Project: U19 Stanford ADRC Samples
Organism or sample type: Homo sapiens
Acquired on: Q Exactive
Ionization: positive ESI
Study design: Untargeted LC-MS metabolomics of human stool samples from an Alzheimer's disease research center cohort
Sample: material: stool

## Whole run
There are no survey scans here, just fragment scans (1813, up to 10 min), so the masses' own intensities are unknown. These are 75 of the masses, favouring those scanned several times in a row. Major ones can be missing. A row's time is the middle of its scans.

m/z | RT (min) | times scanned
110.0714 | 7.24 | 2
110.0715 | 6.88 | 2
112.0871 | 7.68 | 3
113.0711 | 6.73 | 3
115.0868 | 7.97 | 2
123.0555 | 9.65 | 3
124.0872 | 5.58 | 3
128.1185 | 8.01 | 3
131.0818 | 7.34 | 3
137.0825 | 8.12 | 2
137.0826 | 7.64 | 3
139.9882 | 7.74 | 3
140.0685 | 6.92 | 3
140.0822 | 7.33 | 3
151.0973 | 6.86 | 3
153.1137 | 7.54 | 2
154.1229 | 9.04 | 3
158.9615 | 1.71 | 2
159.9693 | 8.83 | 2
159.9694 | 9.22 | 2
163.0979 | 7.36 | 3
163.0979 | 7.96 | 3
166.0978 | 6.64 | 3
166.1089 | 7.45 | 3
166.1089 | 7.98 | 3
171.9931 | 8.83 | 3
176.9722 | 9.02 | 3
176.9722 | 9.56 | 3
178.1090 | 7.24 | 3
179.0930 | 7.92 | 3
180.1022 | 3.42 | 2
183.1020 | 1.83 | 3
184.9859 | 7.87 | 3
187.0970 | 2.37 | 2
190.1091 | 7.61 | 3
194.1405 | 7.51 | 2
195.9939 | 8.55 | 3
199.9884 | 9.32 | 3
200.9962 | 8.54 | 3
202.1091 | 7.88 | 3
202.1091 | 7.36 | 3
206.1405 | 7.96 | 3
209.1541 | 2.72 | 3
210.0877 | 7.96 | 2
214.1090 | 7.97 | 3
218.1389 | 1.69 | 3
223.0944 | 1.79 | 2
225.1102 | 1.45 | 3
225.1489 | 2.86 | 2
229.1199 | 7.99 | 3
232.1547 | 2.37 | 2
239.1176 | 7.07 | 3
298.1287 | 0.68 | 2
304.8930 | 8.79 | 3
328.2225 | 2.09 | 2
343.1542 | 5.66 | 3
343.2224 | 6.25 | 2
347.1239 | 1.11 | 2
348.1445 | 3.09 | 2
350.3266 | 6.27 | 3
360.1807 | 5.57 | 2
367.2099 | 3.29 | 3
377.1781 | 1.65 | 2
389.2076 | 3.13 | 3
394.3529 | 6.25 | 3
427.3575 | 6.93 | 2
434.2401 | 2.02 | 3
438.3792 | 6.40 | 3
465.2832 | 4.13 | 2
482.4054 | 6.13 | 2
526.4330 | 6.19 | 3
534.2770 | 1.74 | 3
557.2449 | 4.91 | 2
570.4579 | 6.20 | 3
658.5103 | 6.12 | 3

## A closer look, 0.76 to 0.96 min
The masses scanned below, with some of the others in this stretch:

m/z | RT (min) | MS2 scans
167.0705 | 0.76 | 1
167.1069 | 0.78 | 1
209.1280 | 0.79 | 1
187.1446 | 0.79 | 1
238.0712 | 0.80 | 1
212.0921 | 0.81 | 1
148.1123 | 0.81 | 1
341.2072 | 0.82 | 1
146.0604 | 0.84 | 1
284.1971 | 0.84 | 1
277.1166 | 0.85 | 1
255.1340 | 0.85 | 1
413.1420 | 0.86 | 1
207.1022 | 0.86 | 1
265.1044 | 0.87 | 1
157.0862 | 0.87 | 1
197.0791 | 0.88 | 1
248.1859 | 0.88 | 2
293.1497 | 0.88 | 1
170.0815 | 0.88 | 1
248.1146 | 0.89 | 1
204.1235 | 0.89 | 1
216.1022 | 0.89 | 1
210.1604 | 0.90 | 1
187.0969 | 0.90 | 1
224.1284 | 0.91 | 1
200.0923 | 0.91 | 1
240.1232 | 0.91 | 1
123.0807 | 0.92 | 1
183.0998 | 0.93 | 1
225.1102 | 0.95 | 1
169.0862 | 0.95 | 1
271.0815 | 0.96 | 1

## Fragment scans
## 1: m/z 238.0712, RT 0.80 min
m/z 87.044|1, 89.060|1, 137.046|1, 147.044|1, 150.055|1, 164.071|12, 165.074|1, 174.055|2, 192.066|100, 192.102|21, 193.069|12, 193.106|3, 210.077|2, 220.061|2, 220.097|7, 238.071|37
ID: C11H12NO5+; most likely C11H11NO5 as [M+H]+. No structure assigned. Confidence 0.96.
Fragment ions: 238.071: C11H12NO5+ precursor; 192.066: C10H10NO3+ loss of CH2O2; 164.071: C9H10NO2+ loss of C2H2O3

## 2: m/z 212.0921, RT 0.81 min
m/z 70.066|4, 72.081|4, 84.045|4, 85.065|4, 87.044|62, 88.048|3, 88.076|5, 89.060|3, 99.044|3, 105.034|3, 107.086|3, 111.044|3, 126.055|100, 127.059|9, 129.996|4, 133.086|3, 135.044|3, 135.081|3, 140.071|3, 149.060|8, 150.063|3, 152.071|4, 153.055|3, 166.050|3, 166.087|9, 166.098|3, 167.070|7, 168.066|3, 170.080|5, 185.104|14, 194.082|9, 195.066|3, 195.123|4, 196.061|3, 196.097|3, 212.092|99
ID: The ion is C10H14NO4+. Confidence 0.99.
Possible structures for C10H13NO4 [M+H]+ (probability): 4-(3-hydroxy-2-methyl-4-oxo-1-pyridinyl)butanoic acid, Cc1c(O)c(=O)ccn1CCCC(=O)O (0.27); something else (0.73)
Fragment ions: 212.092: C10H14NO4+ precursor; 194.082: C10H12NO3+ loss of H2O; 167.070: C9H11O3+ loss of CH3NO; 166.087: C9H12NO2+ loss of CH2O2; 152.071: C8H10NO2+ loss of C2H4O2; 149.060: C9H9O2+ loss of CH5NO2; 126.055: C6H8NO2+ loss of C4H6O2; 88.076: C4H10NO+; 87.044: C4H7O2+; 85.065: C5H9O+; 84.045: C4H6NO+; 72.081: C4H10N+

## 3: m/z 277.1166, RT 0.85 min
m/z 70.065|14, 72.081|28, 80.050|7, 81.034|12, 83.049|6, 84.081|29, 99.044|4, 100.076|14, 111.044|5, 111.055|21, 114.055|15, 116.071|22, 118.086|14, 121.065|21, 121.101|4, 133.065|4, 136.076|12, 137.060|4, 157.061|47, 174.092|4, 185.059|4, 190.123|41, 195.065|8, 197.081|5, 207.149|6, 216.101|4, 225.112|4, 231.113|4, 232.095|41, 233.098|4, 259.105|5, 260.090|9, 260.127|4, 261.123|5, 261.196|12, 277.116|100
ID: C12H18N2NaO4+; most likely C12H18N2O4 as [M+Na]+. No structure assigned. Confidence 0.83. Likely class: Carboxylic acids and derivatives. This scan alone may not settle the call.
Fragment ions: 277.116: C12H18N2NaO4+ precursor; 260.090: C12H15NNaO4+ loss of NH3; 259.105: C12H16N2NaO3+ loss of H2O; 232.095: C11H15NNaO3+ loss of CH3NO; 225.112: C12H17O4+ loss of HN2Na; 216.101: C11H15NNaO2+ loss of CH3NO2; 197.081: C10H13O4+ loss of C2H5N2Na; 195.065: C10H11O4+ loss of C2H7N2Na; 190.123: C12H16NO+ loss of H2NNaO3; 185.059: C12H9O2+; 174.092: C11H12NO+; 157.061: C6H9N2O3+; 137.060: C8H9O2+; 136.076: C8H10NO+; 133.065: C9H9O+; 121.101: C9H13+; 121.065: C8H9O+; 118.086: C5H12NO2+; 116.071: C5H10NO2+; 114.055: C5H8NO2+; 111.055: C5H7N2O+; 111.044: C6H7O2+; 100.076: C5H10NO+; 99.044: C5H7O2+; 84.081: C5H10N+; 83.049: C5H7O+; 81.034: C5H5O+; 80.050: C5H6N+; 72.081: C4H10N+; 70.065: C4H8N+

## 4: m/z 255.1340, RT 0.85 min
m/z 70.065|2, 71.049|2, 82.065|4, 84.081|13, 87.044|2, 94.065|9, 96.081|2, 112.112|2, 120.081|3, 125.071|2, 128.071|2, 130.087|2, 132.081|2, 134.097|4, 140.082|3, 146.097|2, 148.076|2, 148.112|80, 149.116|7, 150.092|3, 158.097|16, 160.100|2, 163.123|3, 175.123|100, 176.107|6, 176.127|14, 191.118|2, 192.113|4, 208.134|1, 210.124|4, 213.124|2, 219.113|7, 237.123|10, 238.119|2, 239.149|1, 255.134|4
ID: Comes out with scan 3, and together they fit one molecule, C12H18N2O4, as [M+Na]+ there and [M+H]+ here. [M+H]+ of C12H18N2O4; best candidate, uncertain: pyrraline, NC(CCCCn1c(C=O)ccc1CO)C(=O)O. Confidence 0.69. Likely class: Carboxylic acids and derivatives.
Possible structures for C12H18N2O4 [M+H]+ (probability): pyrraline, NC(CCCCn1c(C=O)ccc1CO)C(=O)O (0.69); NC(CCCCc1cc(CO)[nH]c1C=O)C(=O)O (0.04); something else (0.27)
Fragment ions: 255.134: C12H19N2O4+ precursor; 237.123: C12H17N2O3+ loss of H2O; 219.113: C12H15N2O2+ loss of 2 H2O; 176.107: C11H14NO+ loss of CH5NO3; 175.123: C11H15N2+ loss of CH4O4; 158.097: C11H12N+; 148.112: C10H14N+; 94.065: C6H8N+; 84.081: C5H10N+

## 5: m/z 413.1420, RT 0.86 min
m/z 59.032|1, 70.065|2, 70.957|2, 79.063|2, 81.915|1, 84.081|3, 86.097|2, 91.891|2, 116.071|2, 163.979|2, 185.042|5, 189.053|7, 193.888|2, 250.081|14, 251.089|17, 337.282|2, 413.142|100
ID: Precursor loses C6H10O5 to 251.089. Fragments with one fitting formula: 116.071 C5H10NO2+, 86.097 C5H12N+, 84.081 C5H10N+, 70.065 C4H8N+.

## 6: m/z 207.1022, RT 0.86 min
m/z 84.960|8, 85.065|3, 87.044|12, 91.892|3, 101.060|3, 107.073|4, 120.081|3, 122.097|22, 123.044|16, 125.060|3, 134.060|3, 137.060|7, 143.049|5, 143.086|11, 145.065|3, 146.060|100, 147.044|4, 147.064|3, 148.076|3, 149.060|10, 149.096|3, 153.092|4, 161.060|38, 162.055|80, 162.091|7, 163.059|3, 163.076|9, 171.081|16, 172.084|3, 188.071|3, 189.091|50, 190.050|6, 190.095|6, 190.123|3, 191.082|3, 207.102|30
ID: Ion formula probably C12H15O3+.

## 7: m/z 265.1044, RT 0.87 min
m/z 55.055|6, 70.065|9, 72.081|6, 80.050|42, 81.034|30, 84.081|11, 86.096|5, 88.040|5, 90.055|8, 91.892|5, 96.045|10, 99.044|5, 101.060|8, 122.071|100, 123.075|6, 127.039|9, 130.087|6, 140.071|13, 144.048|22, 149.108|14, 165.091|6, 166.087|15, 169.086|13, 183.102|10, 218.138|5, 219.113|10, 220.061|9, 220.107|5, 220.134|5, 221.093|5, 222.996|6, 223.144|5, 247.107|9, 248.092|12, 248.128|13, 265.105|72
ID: Fragments with one fitting formula: 149.108 C9H13N2+, 140.071 C7H10NO2+, 130.087 C6H12NO2+, 127.039 C6H7O3+, 122.071 C6H8N3+, 101.060 C5H9O2+, 99.044 C5H7O2+, 96.045 C5H6NO+, 90.055 C3H8NO2+, 88.040 C3H6NO2+, 86.096 C5H12N+, 84.081 C5H10N+, 81.034 C5H5O+, 80.050 C5H6N+, 72.081 C4H10N+, 70.065 C4H8N+, 55.055 C4H7+. Tentative formulas, best first: C10H13N6O3+ 0.13.

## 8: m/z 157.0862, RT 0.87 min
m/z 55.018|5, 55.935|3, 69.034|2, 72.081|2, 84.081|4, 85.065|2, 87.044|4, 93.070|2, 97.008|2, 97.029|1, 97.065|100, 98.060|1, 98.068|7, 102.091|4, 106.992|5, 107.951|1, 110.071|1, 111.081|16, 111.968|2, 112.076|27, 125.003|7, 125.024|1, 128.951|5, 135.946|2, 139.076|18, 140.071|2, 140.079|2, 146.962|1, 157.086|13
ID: C8H13O3+; most likely C8H12O3 as [M+H]+. No structure assigned. Confidence 0.85.
Possible structures for C8H12O3 [M+H]+ (probability): 6-(2-oxopropyl)oxan-2-one, CC(=O)CC1CCCC(=O)O1 (0.14); 5-butanoyloxolan-2-one, CCCC(=O)C1CCC(=O)O1 (0.08); 3-(3-oxobutyl)oxolan-2-one, CC(=O)CCC1CCOC1=O (0.04); something else (0.74)
Fragment ions: 157.086: C8H13O3+ precursor; 139.076: C8H11O2+ loss of H2O; 111.081: C7H11O+ loss of CH2O2; 97.065: C6H9O+ loss of C2H4O2; 87.044: C4H7O2+ loss of C4H6O; 55.018: C3H3O+

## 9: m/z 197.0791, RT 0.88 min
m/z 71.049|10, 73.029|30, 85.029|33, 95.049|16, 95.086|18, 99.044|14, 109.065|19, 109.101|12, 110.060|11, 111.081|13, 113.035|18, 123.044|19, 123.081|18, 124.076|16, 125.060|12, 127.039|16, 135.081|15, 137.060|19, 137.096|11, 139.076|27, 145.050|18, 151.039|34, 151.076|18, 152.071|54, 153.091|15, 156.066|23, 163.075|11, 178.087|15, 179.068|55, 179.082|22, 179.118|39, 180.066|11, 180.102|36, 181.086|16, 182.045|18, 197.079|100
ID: Precursor loses H2O to 179.068. Fragments with one fitting formula: 156.066 C7H10NO3+, 152.071 C8H10NO2+, 127.039 C6H7O3+, 124.076 C7H10NO+, 123.081 C8H11O+, 123.044 C7H7O2+, 111.081 C7H11O+, 109.101 C8H13+, 109.065 C7H9O+, 99.044 C5H7O2+, 95.086 C7H11+, 95.049 C6H7O+, 85.029 C4H5O2+, 73.029 C3H5O2+, 71.049 C4H7O+.

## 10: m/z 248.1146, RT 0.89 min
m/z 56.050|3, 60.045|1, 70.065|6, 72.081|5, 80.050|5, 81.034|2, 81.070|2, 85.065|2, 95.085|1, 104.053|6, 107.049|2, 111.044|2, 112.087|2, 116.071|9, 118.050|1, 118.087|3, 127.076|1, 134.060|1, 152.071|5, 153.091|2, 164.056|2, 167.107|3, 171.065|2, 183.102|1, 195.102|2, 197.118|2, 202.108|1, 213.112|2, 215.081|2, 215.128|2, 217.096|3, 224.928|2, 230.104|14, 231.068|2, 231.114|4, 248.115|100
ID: Ion formula probably C11H14N5O2+. Confidence 0.59.
Fragment ions: 248.115: C11H14N5O2+ precursor; 230.104: C11H12N5O+ loss of H2O; 217.096: C10H11N5O+•; 215.081: C10H9N5O+•; 152.071: C8H10NO2+ loss of C3H4N4; 134.060: C8H8NO+; 127.076: C7H11O2+; 116.071: C5H10NO2+; 112.087: C5H10N3+; 111.044: C6H7O2+; 107.049: C7H7O+; 95.085: C7H11+; 85.065: C5H9O+; 81.070: C6H9+; 81.034: C5H5O+; 80.050: C5H6N+; 72.081: C4H10N+; 70.065: C4H8N+; 60.045: C2H6NO+; 56.050: C3H6N+

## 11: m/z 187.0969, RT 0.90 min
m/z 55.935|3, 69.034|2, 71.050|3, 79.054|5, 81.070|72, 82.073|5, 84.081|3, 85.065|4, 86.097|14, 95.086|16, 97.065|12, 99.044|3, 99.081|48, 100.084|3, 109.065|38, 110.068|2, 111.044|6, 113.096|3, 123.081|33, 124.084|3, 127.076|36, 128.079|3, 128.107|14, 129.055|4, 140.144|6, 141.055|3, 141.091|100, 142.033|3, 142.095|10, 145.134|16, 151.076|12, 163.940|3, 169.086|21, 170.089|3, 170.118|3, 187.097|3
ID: Precursor loses H2O to 169.086, CH2O2 to 141.091, C2H4O2 to 127.076, CH2O2 + H2O to 123.081. Fragments with one fitting formula: 141.091 C8H13O2+, 127.076 C7H11O2+, 123.081 C8H11O+, 111.044 C6H7O2+, 109.065 C7H9O+, 99.081 C6H11O+, 97.065 C6H9O+, 95.086 C7H11+, 81.070 C6H9+.

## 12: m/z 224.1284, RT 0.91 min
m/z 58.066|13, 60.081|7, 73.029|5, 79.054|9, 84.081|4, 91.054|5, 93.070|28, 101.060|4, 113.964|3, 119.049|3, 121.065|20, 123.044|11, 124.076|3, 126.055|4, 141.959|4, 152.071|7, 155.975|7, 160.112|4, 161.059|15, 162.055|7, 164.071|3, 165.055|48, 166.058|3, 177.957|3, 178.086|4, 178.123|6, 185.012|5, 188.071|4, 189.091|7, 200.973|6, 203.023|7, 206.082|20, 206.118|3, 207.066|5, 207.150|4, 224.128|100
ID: The ion is C12H18NO3+. Confidence 0.99.
Fragment ions: 224.128: C12H18NO3+ precursor; 206.118: C12H16NO2+ loss of H2O; 189.091: C12H13O2+ loss of H2O + NH3; 178.123: C11H16NO+ loss of CH2O2; 178.086: C10H12NO2+ loss of C2H6O; 165.055: C9H9O3+ loss of C3H9N; 164.071: C9H10NO2+ loss of C3H8O; 162.055: C9H8NO2+; 161.059: C10H9O2+; 160.112: C11H14N+ loss of CH2O2 + H2O; 152.071: C8H10NO2+ loss of C4H8O; 126.055: C6H8NO2+ loss of C6H10O; 124.076: C7H10NO+; 123.044: C7H7O2+; 121.065: C8H9O+; 119.049: C8H7O+; 101.060: C5H9O2+; 93.070: C7H9+; 91.054: C7H7+; 84.081: C5H10N+; 79.054: C6H7+; 73.029: C3H5O2+; 60.081: C3H10N+; 58.066: C3H8N+

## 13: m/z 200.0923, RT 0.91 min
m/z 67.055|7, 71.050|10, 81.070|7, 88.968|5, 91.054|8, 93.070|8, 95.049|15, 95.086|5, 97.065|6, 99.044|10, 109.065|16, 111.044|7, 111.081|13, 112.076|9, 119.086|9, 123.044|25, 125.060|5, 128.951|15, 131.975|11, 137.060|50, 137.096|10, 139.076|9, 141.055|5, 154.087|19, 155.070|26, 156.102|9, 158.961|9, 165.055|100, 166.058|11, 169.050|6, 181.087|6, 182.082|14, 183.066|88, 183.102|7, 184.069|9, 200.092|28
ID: The ion is C9H14NO4+. Confidence 0.95.
Fragment ions: 200.092: C9H14NO4+ precursor; 183.066: C9H11O4+ loss of NH3; 182.082: C9H12NO3+ loss of H2O; 169.050: C8H9O4+ loss of CH5N; 165.055: C9H9O3+ loss of H2O + NH3; 156.102: C8H14NO2+ loss of CO2; 155.070: C8H11O3+ loss of CH3NO; 154.087: C8H12NO2+ loss of CH2O2; 141.055: C7H9O3+ loss of C2H5NO; 139.076: C8H11O2+ loss of CH3NO2; 137.060: C8H9O2+ loss of CH5NO2; 125.060: C7H9O2+ loss of C2H5NO2; 123.044: C7H7O2+ loss of C2H7NO2; 112.076: C6H10NO+ loss of C3H4O3; 111.081: C7H11O+ loss of C2H3NO3; 111.044: C6H7O2+ loss of C3H7NO2; 109.065: C7H9O+ loss of C2H5NO3; 99.044: C5H7O2+; 97.065: C6H9O+; 95.086: C7H11+; 95.049: C6H7O+; 93.070: C7H9+; 91.054: C7H7+; 81.070: C6H9+; 71.050: C4H7O+; 67.055: C5H7+

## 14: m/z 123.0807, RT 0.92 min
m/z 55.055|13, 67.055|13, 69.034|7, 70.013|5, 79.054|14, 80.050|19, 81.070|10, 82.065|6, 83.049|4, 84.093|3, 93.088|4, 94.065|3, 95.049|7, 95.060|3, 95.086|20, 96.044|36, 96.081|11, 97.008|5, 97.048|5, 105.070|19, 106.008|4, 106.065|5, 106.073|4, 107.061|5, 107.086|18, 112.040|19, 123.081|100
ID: C8H11O+; most likely C8H10O as [M+H]+. No structure assigned.

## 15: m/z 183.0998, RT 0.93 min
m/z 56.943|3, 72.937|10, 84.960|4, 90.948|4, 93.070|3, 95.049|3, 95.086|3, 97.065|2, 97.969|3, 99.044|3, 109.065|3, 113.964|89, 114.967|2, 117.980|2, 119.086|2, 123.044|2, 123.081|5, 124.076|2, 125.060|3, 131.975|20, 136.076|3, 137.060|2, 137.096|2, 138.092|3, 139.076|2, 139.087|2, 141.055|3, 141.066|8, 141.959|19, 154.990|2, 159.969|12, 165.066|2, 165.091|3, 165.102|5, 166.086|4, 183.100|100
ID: Reads as inorganic or metal-containing ion. Confidence 0.80.

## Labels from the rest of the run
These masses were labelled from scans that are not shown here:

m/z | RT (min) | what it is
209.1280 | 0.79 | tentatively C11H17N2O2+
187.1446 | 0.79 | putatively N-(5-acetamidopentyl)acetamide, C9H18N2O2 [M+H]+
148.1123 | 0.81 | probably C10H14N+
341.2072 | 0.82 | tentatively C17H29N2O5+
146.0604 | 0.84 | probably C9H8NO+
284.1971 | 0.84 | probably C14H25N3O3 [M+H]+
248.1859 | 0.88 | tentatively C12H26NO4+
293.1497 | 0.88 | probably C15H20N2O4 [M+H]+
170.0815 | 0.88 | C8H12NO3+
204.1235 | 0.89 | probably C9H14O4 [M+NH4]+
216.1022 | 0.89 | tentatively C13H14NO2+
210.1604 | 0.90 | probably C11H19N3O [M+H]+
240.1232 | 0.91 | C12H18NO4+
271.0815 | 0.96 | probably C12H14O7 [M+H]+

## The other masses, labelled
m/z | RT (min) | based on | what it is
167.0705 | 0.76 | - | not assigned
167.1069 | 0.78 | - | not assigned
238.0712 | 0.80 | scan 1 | probably C11H11NO5 [M+H]+
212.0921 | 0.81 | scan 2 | C10H14NO4+
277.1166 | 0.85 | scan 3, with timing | probably [M+Na]+ of the molecule that gives 255.1340 (tentatively pyrraline)
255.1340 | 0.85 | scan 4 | tentatively pyrraline, C12H18N2O4 [M+H]+
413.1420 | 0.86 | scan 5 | not assigned
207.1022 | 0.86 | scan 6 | tentatively C12H15O3+
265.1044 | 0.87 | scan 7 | not assigned
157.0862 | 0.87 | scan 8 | probably C8H12O3 [M+H]+
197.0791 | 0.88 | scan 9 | not assigned
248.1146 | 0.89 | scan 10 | tentatively C11H14N5O2+
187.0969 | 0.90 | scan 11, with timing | probably [M+H]+ of the molecule that gives 204.1235 (C9H14O4)
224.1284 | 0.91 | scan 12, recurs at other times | C12H18NO3+ (perhaps background, or a peak's tail)
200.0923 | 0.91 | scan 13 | C9H14NO4+
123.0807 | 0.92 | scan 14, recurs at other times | probably C8H10O [M+H]+ (perhaps background, or a peak's tail)
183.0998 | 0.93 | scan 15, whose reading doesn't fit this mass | not assigned
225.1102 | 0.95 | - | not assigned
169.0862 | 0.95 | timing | probably [M+H-H2O]+ of the molecule that gives 204.1235 (C9H14O4)

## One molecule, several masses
- At 0.85 min, 2 masses probably come from one molecule, tentatively pyrraline (C12H18N2O4): 255.1340 [M+H]+ and 277.1166 [M+Na]+.
- At 0.89 min, 3 masses probably come from one molecule, C9H14O4: 204.1235 [M+NH4]+, 187.0969 [M+H]+ and 169.0862 [M+H-H2O]+.